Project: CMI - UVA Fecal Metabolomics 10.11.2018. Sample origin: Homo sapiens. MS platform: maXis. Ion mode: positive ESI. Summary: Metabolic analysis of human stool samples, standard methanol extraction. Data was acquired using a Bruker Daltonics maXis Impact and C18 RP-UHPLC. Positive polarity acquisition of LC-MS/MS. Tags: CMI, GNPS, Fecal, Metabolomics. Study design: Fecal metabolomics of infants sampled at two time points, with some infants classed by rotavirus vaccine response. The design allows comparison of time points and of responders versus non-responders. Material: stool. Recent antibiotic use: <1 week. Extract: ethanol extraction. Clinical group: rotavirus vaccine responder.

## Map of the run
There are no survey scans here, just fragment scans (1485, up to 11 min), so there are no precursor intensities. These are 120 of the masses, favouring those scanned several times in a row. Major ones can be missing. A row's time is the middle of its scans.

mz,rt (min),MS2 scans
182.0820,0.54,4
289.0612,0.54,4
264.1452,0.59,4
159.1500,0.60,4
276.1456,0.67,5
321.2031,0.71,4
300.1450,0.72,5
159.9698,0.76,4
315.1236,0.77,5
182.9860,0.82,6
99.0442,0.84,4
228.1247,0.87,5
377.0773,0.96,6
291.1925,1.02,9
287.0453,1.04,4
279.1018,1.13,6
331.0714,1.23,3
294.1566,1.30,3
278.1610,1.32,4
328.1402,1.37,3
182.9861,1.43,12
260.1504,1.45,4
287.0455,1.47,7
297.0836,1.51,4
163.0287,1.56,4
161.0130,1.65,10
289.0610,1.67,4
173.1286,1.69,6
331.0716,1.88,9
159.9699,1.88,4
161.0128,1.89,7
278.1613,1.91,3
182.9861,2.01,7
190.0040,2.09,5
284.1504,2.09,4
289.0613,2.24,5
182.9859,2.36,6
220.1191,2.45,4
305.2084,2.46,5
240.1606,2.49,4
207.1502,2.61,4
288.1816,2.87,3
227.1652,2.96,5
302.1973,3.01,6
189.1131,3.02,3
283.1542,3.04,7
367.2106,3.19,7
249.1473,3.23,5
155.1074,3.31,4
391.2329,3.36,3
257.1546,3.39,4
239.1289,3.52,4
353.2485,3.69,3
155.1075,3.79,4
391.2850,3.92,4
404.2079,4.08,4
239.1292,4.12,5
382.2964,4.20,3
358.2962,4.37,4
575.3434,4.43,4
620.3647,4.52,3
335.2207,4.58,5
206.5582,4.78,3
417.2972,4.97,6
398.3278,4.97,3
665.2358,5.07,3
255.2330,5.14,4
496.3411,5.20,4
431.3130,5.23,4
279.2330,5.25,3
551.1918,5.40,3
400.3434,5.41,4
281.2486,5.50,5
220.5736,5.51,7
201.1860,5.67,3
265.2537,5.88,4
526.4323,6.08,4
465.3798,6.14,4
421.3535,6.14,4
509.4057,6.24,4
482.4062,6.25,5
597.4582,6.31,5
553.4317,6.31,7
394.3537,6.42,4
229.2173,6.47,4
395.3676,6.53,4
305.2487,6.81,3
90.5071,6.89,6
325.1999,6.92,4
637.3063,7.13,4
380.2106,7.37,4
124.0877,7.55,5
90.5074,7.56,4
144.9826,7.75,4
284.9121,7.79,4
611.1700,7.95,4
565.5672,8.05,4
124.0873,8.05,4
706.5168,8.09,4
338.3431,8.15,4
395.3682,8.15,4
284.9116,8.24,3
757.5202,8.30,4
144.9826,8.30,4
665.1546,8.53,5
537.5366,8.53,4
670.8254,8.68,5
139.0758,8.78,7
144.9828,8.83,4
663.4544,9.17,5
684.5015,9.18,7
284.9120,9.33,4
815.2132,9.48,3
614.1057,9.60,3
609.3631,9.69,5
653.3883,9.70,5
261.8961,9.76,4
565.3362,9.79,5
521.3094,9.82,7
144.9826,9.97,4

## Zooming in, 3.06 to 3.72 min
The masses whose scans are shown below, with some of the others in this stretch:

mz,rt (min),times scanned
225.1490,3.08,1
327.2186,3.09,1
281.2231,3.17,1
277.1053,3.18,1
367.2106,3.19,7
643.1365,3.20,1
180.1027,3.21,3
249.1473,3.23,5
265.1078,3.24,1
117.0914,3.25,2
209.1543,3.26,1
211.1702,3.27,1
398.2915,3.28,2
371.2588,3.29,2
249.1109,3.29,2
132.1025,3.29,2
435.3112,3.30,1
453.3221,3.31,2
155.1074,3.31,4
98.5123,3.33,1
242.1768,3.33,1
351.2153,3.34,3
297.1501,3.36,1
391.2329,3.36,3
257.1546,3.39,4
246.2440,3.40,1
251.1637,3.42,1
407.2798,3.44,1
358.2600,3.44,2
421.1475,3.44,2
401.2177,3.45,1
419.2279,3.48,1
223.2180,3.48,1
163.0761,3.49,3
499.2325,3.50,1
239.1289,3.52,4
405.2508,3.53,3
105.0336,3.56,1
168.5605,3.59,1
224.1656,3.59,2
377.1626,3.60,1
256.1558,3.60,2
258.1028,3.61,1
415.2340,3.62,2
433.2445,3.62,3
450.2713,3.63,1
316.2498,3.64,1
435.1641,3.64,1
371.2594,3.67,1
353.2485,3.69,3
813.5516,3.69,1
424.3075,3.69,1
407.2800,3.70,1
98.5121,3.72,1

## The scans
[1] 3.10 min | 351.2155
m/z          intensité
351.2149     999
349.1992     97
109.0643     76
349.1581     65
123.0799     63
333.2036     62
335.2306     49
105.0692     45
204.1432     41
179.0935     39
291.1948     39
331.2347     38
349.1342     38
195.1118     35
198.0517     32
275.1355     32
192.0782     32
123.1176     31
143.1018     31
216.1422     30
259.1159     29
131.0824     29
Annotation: Tentative composition C18H32NaO5+. A better scan would help confirm this.

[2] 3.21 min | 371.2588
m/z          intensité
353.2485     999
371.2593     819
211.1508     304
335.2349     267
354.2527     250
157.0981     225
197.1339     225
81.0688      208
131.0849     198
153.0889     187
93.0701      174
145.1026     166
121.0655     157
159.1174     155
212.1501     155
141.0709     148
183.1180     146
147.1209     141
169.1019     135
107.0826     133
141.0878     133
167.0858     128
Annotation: Ion formula C24H35O3+; adduct and structure open.
Fragment ions: 371.2593 precursor | 353.2485 C24H33O2+ loss of H2O | 197.1339 C15H17+ | 183.1180 C14H15+ | 169.1019 C13H13+ | 167.0858 C13H11+ | 159.1174 C12H15+ | 145.1026 C11H13+ | 141.0709 C11H9+ | 121.0655 C8H9O+ | 93.0701 C7H9+

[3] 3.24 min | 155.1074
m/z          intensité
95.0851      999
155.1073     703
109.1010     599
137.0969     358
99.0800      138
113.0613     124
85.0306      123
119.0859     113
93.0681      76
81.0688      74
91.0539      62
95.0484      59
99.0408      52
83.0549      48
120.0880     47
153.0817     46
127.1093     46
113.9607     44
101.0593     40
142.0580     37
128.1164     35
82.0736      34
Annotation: Likely formula C9H14O2 ([M+H]+, ion C9H15O2+).
Fragment ions: 155.1073 precursor | 137.0969 C9H13O+ loss of H2O | 119.0859 C9H11+ loss of 2 H2O | 109.1010 C8H13+ loss of CH2O2 | 101.0593 C5H9O2+ loss of C4H6 | 99.0800 C6H11O+ loss of C3H4O | 95.0851 C7H11+ loss of C2H4O2 | 91.0539 C7H7+
Ranked candidates for C9H14O2 [M+H]+: 5-pent-1-enyloxolan-2-one, CCCC=CC1CCC(=O)O1: 0.14 | 5-(3-methylbut-1-enyl)oxolan-2-one, CC(C)C=CC1CCC(=O)O1: 0.04 | other: 0.82

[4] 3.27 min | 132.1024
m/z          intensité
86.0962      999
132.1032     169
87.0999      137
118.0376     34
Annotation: [M+H]+ of C6H13NO2; a weak lead is Leucine, CC(C)CC(N)C(=O)O or something close to it. Likely class: Carboxylic acids and derivatives.
Fragment ions: 132.1032 precursor | 86.0962 C5H12N+ loss of CH2O2

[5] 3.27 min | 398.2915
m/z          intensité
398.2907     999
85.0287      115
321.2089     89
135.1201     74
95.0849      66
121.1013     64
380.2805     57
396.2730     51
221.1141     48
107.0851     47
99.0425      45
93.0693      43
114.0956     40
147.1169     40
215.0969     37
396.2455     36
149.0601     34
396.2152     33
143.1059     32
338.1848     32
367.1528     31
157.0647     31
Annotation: Ion formula C22H40NO5+; adduct and structure open.

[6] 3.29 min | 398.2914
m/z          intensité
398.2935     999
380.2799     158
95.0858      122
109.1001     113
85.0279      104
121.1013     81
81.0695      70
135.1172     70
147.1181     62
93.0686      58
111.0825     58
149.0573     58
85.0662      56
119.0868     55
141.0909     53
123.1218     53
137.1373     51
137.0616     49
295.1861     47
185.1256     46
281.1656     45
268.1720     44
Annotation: Ion formula C22H40NO5+; adduct and structure open.

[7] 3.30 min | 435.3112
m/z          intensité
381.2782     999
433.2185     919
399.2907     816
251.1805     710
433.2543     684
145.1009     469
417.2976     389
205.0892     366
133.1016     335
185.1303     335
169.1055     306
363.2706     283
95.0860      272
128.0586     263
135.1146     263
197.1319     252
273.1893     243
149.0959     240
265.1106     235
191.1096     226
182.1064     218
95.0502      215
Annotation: Tentative composition C26H43O5+.

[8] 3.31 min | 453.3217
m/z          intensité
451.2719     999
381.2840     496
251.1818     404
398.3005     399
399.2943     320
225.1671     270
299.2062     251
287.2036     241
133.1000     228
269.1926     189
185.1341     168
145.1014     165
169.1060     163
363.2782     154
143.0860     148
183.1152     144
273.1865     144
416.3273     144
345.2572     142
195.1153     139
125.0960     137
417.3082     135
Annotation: Tentative composition C26H45O6+. Some main peaks are unassigned, so the spectrum may be mixed.

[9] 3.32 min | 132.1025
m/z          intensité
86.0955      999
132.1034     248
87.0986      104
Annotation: Ion formula C6H14NO2+; adduct and structure open. A better scan would help confirm this.

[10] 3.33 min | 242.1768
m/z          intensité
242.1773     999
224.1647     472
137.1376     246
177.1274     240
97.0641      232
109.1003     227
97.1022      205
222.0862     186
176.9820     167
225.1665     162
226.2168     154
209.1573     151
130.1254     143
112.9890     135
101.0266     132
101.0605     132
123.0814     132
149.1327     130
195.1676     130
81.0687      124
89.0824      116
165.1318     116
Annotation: Ion formula C13H24NO3+; adduct and structure open. A better scan would help confirm this.

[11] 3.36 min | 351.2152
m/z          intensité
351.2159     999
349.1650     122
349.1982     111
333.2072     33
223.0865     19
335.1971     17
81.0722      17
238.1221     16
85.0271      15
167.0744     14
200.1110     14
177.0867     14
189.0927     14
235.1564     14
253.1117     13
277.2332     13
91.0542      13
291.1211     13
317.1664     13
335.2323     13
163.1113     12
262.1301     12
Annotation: Tentative composition C18H32NaO5+. A better scan would help confirm this.

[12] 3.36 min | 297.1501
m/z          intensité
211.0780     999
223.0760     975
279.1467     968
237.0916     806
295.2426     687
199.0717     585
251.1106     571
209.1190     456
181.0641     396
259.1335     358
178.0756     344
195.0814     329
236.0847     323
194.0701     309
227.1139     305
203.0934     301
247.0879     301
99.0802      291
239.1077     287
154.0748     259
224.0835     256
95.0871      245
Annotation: No confident match or formula.

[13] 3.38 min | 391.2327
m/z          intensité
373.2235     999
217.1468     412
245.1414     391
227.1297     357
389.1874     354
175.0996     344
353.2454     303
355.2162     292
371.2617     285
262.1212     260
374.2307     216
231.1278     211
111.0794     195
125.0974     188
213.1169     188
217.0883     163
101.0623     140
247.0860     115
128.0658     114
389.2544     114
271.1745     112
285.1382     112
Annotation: Tentative composition C19H35O8+. A better scan would help confirm this.

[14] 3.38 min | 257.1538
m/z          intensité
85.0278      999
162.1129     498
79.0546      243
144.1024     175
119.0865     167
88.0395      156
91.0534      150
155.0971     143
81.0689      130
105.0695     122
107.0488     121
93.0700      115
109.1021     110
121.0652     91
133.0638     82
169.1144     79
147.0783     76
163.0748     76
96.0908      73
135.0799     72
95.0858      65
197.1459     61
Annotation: Tentative composition C17H21O2+. A better scan would help confirm this.
Fragment ions: 135.0799 C9H11O+ | 121.0652 C8H9O+ | 119.0865 C9H11+ | 109.1021 C8H13+ | 107.0488 C7H7O+ | 105.0695 C8H9+ | 95.0858 C7H11+ | 93.0700 C7H9+ | 85.0278 C4H5O2+ | 79.0546 C6H7+
Ranked candidates for C17H20O2 [M+H]+: Bisphenol C, Cc1cc(C(C)(C)c2ccc(O)c(C)c2)ccc1O: 0.25 | CC1(C)C2CC3C(=CCC4C(=O)C=CC(=O)C43)C1C2: 0.03 | other: 0.72

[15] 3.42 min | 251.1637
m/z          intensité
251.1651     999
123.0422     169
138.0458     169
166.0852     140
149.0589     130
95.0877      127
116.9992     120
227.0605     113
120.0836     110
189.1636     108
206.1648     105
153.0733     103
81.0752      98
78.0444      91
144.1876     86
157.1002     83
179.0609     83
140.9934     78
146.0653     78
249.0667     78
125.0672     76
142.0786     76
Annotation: Unknown.

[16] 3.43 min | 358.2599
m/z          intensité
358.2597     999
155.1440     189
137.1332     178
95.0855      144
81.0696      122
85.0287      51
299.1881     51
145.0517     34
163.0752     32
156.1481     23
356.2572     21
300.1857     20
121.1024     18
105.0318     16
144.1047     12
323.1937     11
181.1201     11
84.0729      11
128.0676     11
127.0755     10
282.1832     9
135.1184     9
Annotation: Likely formula C19H35NO5 ([M+H]+, ion C19H36NO5+).
Fragment ions: 163.0752 C10H11O2+ | 155.1440 C10H19O+ | 145.0517 C9H7NO+• | 137.1332 C10H17+ | 127.0755 C7H11O2+ | 121.1024 C9H13+ | 95.0855 C7H11+ | 85.0287 C4H5O2+ | 81.0696 C6H9+

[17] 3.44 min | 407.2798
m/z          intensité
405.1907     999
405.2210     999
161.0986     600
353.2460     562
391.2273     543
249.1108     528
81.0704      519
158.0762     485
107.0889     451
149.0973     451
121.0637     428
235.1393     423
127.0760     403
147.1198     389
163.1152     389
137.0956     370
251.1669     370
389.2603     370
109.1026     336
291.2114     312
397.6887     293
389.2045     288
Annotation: Ion formula C24H39O5+; adduct and structure open. A better scan would help confirm this. Some main peaks are unassigned, so the spectrum may be mixed.

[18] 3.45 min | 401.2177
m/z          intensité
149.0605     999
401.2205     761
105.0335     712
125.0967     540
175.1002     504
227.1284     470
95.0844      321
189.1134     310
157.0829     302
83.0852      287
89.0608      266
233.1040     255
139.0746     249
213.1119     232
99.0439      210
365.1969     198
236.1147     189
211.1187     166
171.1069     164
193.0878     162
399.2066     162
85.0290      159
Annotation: Tentative composition C20H33O8+.
Fragment ions: 401.2205 precursor | 365.1969 C20H29O6+ loss of 2 H2O | 227.1284 C12H19O4+ | 213.1119 C11H17O4+ | 211.1187 C8H19O6+ | 189.1134 C9H17O4+ | 149.0605 C9H9O2+ | 125.0967 C8H13O+ | 105.0335 C7H5O+ | 99.0439 C5H7O2+ | 89.0608 C4H9O2+ | 85.0290 C4H5O2+ | 83.0852 C6H11+

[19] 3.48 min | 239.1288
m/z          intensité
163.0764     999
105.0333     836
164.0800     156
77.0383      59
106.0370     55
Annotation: Likely formula C13H18O4 ([M+H]+, ion C13H19O4+). Likely class: Benzene and substituted derivatives.
Fragment ions: 163.0764 C10H11O2+ loss of C3H8O2 | 105.0333 C7H5O+ | 77.0383 C6H5+

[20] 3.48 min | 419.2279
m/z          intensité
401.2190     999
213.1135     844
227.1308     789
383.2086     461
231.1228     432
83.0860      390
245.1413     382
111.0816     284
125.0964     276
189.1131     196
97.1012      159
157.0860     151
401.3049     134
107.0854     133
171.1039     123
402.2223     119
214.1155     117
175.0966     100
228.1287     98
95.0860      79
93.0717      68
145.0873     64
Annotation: Tentative composition C20H35O9+.
Fragment ions: 401.2190 C20H33O8+ loss of H2O | 383.2086 C20H31O7+ loss of 2 H2O | 231.1228 C11H19O5+ | 213.1135 C11H17O4+ | 189.1131 C9H17O4+ | 175.0966 C8H15O4+ | 157.0860 C8H13O3+ | 145.0873 C7H13O3+ | 125.0964 C8H13O+ | 111.0816 C7H11O+ | 107.0854 C8H11+ | 97.1012 C7H13+ | 95.0860 C7H11+ | 83.0860 C6H11+

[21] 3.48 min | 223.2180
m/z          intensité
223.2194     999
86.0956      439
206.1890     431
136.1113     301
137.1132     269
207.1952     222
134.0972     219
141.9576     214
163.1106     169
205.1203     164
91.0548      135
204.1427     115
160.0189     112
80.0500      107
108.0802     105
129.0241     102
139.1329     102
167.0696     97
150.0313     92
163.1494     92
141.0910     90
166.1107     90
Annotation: Small ions: 80.0500 C5H6N+.

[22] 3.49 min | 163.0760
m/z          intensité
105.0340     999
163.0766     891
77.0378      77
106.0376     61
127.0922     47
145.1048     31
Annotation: Ion formula C10H11O2+; adduct and structure open. A better scan would help confirm this.
Fragment ions: 163.0766 precursor | 105.0340 C7H5O+ loss of C3H6O

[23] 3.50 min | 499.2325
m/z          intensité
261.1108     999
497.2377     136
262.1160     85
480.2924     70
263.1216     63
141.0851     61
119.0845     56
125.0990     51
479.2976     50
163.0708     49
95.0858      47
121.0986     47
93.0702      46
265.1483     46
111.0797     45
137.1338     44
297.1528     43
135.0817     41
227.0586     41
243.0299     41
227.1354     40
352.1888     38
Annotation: Elutes with scan 19, and together they fit one molecule, C13H18O4, as [M+H]+ there and [2M+Na]+ here. That would make the ion C26H36NaO8+.
Fragment ions: 261.1108 C13H18NaO4+ | 243.0299 C13H7O5+ | 137.1338 C10H17+ | 135.0817 C9H11O+ | 95.0858 C7H11+ | 93.0702 C7H9+

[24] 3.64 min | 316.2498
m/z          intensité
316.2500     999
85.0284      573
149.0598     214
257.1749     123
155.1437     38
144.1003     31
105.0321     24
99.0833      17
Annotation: Ion formula C17H34NO4+; adduct and structure open. Likely class: Fatty Acyls.
Fragment ions: 316.2500 precursor | 257.1749 C14H25O4+ loss of C3H9N | 155.1437 C10H19O+ | 149.0598 C9H9O2+ | 85.0284 C4H5O2+

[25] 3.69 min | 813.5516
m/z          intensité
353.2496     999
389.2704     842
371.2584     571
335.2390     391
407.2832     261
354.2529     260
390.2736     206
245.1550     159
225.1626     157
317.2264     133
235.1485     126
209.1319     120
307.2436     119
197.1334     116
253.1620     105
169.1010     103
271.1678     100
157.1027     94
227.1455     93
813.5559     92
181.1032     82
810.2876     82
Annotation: Ion formula C48H77O10+; adduct and structure open. Likely class: Steroids and steroid derivatives.
Fragment ions: 813.5559 precursor | 389.2704 C24H37O4+ | 371.2584 C24H35O3+ | 353.2496 C24H33O2+ | 335.2390 C24H31O+ | 317.2264 C24H29+ | 307.2436 C23H31+ | 245.1550 C16H21O2+ | 235.1485 C18H19+ | 197.1334 C15H17+ | 169.1010 C13H13+

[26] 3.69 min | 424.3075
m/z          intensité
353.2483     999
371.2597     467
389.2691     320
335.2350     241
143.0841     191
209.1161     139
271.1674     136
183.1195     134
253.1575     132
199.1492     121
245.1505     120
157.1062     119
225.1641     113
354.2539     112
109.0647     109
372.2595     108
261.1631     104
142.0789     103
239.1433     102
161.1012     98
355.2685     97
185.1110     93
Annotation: [M+NH4]+ of C24H38O5; a weak lead is 3-alpha-7-beta-12-keto, CC(CCC(=O)O)C1CCC2C3C(O)CC4CC(O)CCC4(C)C3CC(=O)C12C or something close to it. Likely class: Steroids and steroid derivatives.
Fragment ions: 389.2691 C24H37O4+ loss of H2O + NH3 | 371.2597 C24H35O3+ loss of 2 H2O + NH3 | 353.2483 C24H33O2+ | 225.1641 C17H21+ | 199.1492 C15H19+ | 142.0789 C11H10+• | 109.0647 C7H9O+
Ranked candidates for C24H38O5 [M+NH4]+: 3-alpha-7-beta-12-keto, CC(CCC(=O)O)C1CCC2C3C(O)CC4CC(O)CCC4(C)C3CC(=O)C12C: 0.26 | 7-Ketodeoxycholic acid, CC(CCC(=O)O)C1CCC2C3C(=O)CC4CC(O)CCC4(C)C3CC(O)C12C: 0.18 | 3beta,7alpha,12alpha-Trihydroxychol-5-en-24-oic Acid, CC(CCC(=O)O)C1CCC2C3C(O)C=C4CC(O)CCC4(C)C3CC(O)C12C: 0.10 | other: 0.46

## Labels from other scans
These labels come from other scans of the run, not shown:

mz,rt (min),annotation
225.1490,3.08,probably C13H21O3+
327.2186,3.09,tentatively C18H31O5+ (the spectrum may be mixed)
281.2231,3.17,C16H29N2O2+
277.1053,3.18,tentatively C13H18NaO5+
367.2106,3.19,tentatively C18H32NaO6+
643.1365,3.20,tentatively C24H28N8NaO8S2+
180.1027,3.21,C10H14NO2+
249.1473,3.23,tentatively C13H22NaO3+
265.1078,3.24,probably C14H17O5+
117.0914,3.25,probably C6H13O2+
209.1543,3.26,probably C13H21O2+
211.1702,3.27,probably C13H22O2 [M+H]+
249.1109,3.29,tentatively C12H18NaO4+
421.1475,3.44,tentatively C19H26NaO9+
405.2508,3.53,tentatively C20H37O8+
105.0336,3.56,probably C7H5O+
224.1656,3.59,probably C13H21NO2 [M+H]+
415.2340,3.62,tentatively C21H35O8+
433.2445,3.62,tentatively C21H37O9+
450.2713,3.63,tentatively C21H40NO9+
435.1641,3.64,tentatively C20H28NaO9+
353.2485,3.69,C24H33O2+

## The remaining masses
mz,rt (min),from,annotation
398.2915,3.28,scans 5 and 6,probably C22H40NO5+
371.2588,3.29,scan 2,C24H35O3+
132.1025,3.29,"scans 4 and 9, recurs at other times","tentatively Leucine or an isomer, C6H13NO2 [M+H]+ (perhaps background, or a peak's tail)"
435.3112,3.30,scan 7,tentatively C26H43O5+
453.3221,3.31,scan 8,tentatively C26H45O6+ (the spectrum may be mixed)
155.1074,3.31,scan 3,probably C9H14O2 [M+H]+
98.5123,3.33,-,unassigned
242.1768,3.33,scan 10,probably C13H24NO3+
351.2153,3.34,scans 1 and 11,tentatively C18H32NaO5+
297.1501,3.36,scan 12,unassigned
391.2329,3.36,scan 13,tentatively C19H35O8+
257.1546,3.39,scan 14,tentatively C17H21O2+
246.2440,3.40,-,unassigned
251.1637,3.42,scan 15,unassigned
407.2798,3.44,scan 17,probably C24H39O5+ (the spectrum may be mixed)
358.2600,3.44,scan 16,probably C19H35NO5 [M+H]+
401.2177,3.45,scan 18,tentatively C20H33O8+
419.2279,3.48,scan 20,tentatively C20H35O9+
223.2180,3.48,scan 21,unassigned
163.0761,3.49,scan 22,probably C10H11O2+
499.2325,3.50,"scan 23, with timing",probably [2M+Na]+ of the molecule that gives 239.1289 (C13H18O4)
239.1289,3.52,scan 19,probably C13H18O4 [M+H]+
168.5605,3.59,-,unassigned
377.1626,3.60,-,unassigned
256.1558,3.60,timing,probably [M+NH4]+ of the molecule that gives 239.1289 (C13H18O4)
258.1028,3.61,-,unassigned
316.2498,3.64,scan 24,C17H34NO4+
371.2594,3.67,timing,probably [M+H-2H2O]+ of the molecule that gives 424.3075 (tentatively 3-alpha-7-beta-12-keto or an isomer)
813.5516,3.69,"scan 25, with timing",probably [2M+H]+ of the molecule that gives 424.3075 (tentatively 3-alpha-7-beta-12-keto or an isomer)
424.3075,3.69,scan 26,"tentatively 3-alpha-7-beta-12-keto or an isomer, C24H38O5 [M+NH4]+"
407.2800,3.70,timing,probably [M+H]+ of the molecule that gives 424.3075 (tentatively 3-alpha-7-beta-12-keto or an isomer)
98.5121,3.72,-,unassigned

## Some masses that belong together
- At 3.52 min, 3 masses probably come from one molecule, C13H18O4: 239.1289 [M+H]+, 256.1558 [M+NH4]+ and 499.2325 [2M+Na]+.
- At 3.69 min, 4 masses probably come from one molecule, tentatively 3-alpha-7-beta-12-keto or an isomer (C24H38O5): 424.3075 [M+NH4]+, 407.2800 [M+H]+, 371.2594 [M+H-2H2O]+ and 813.5516 [2M+H]+.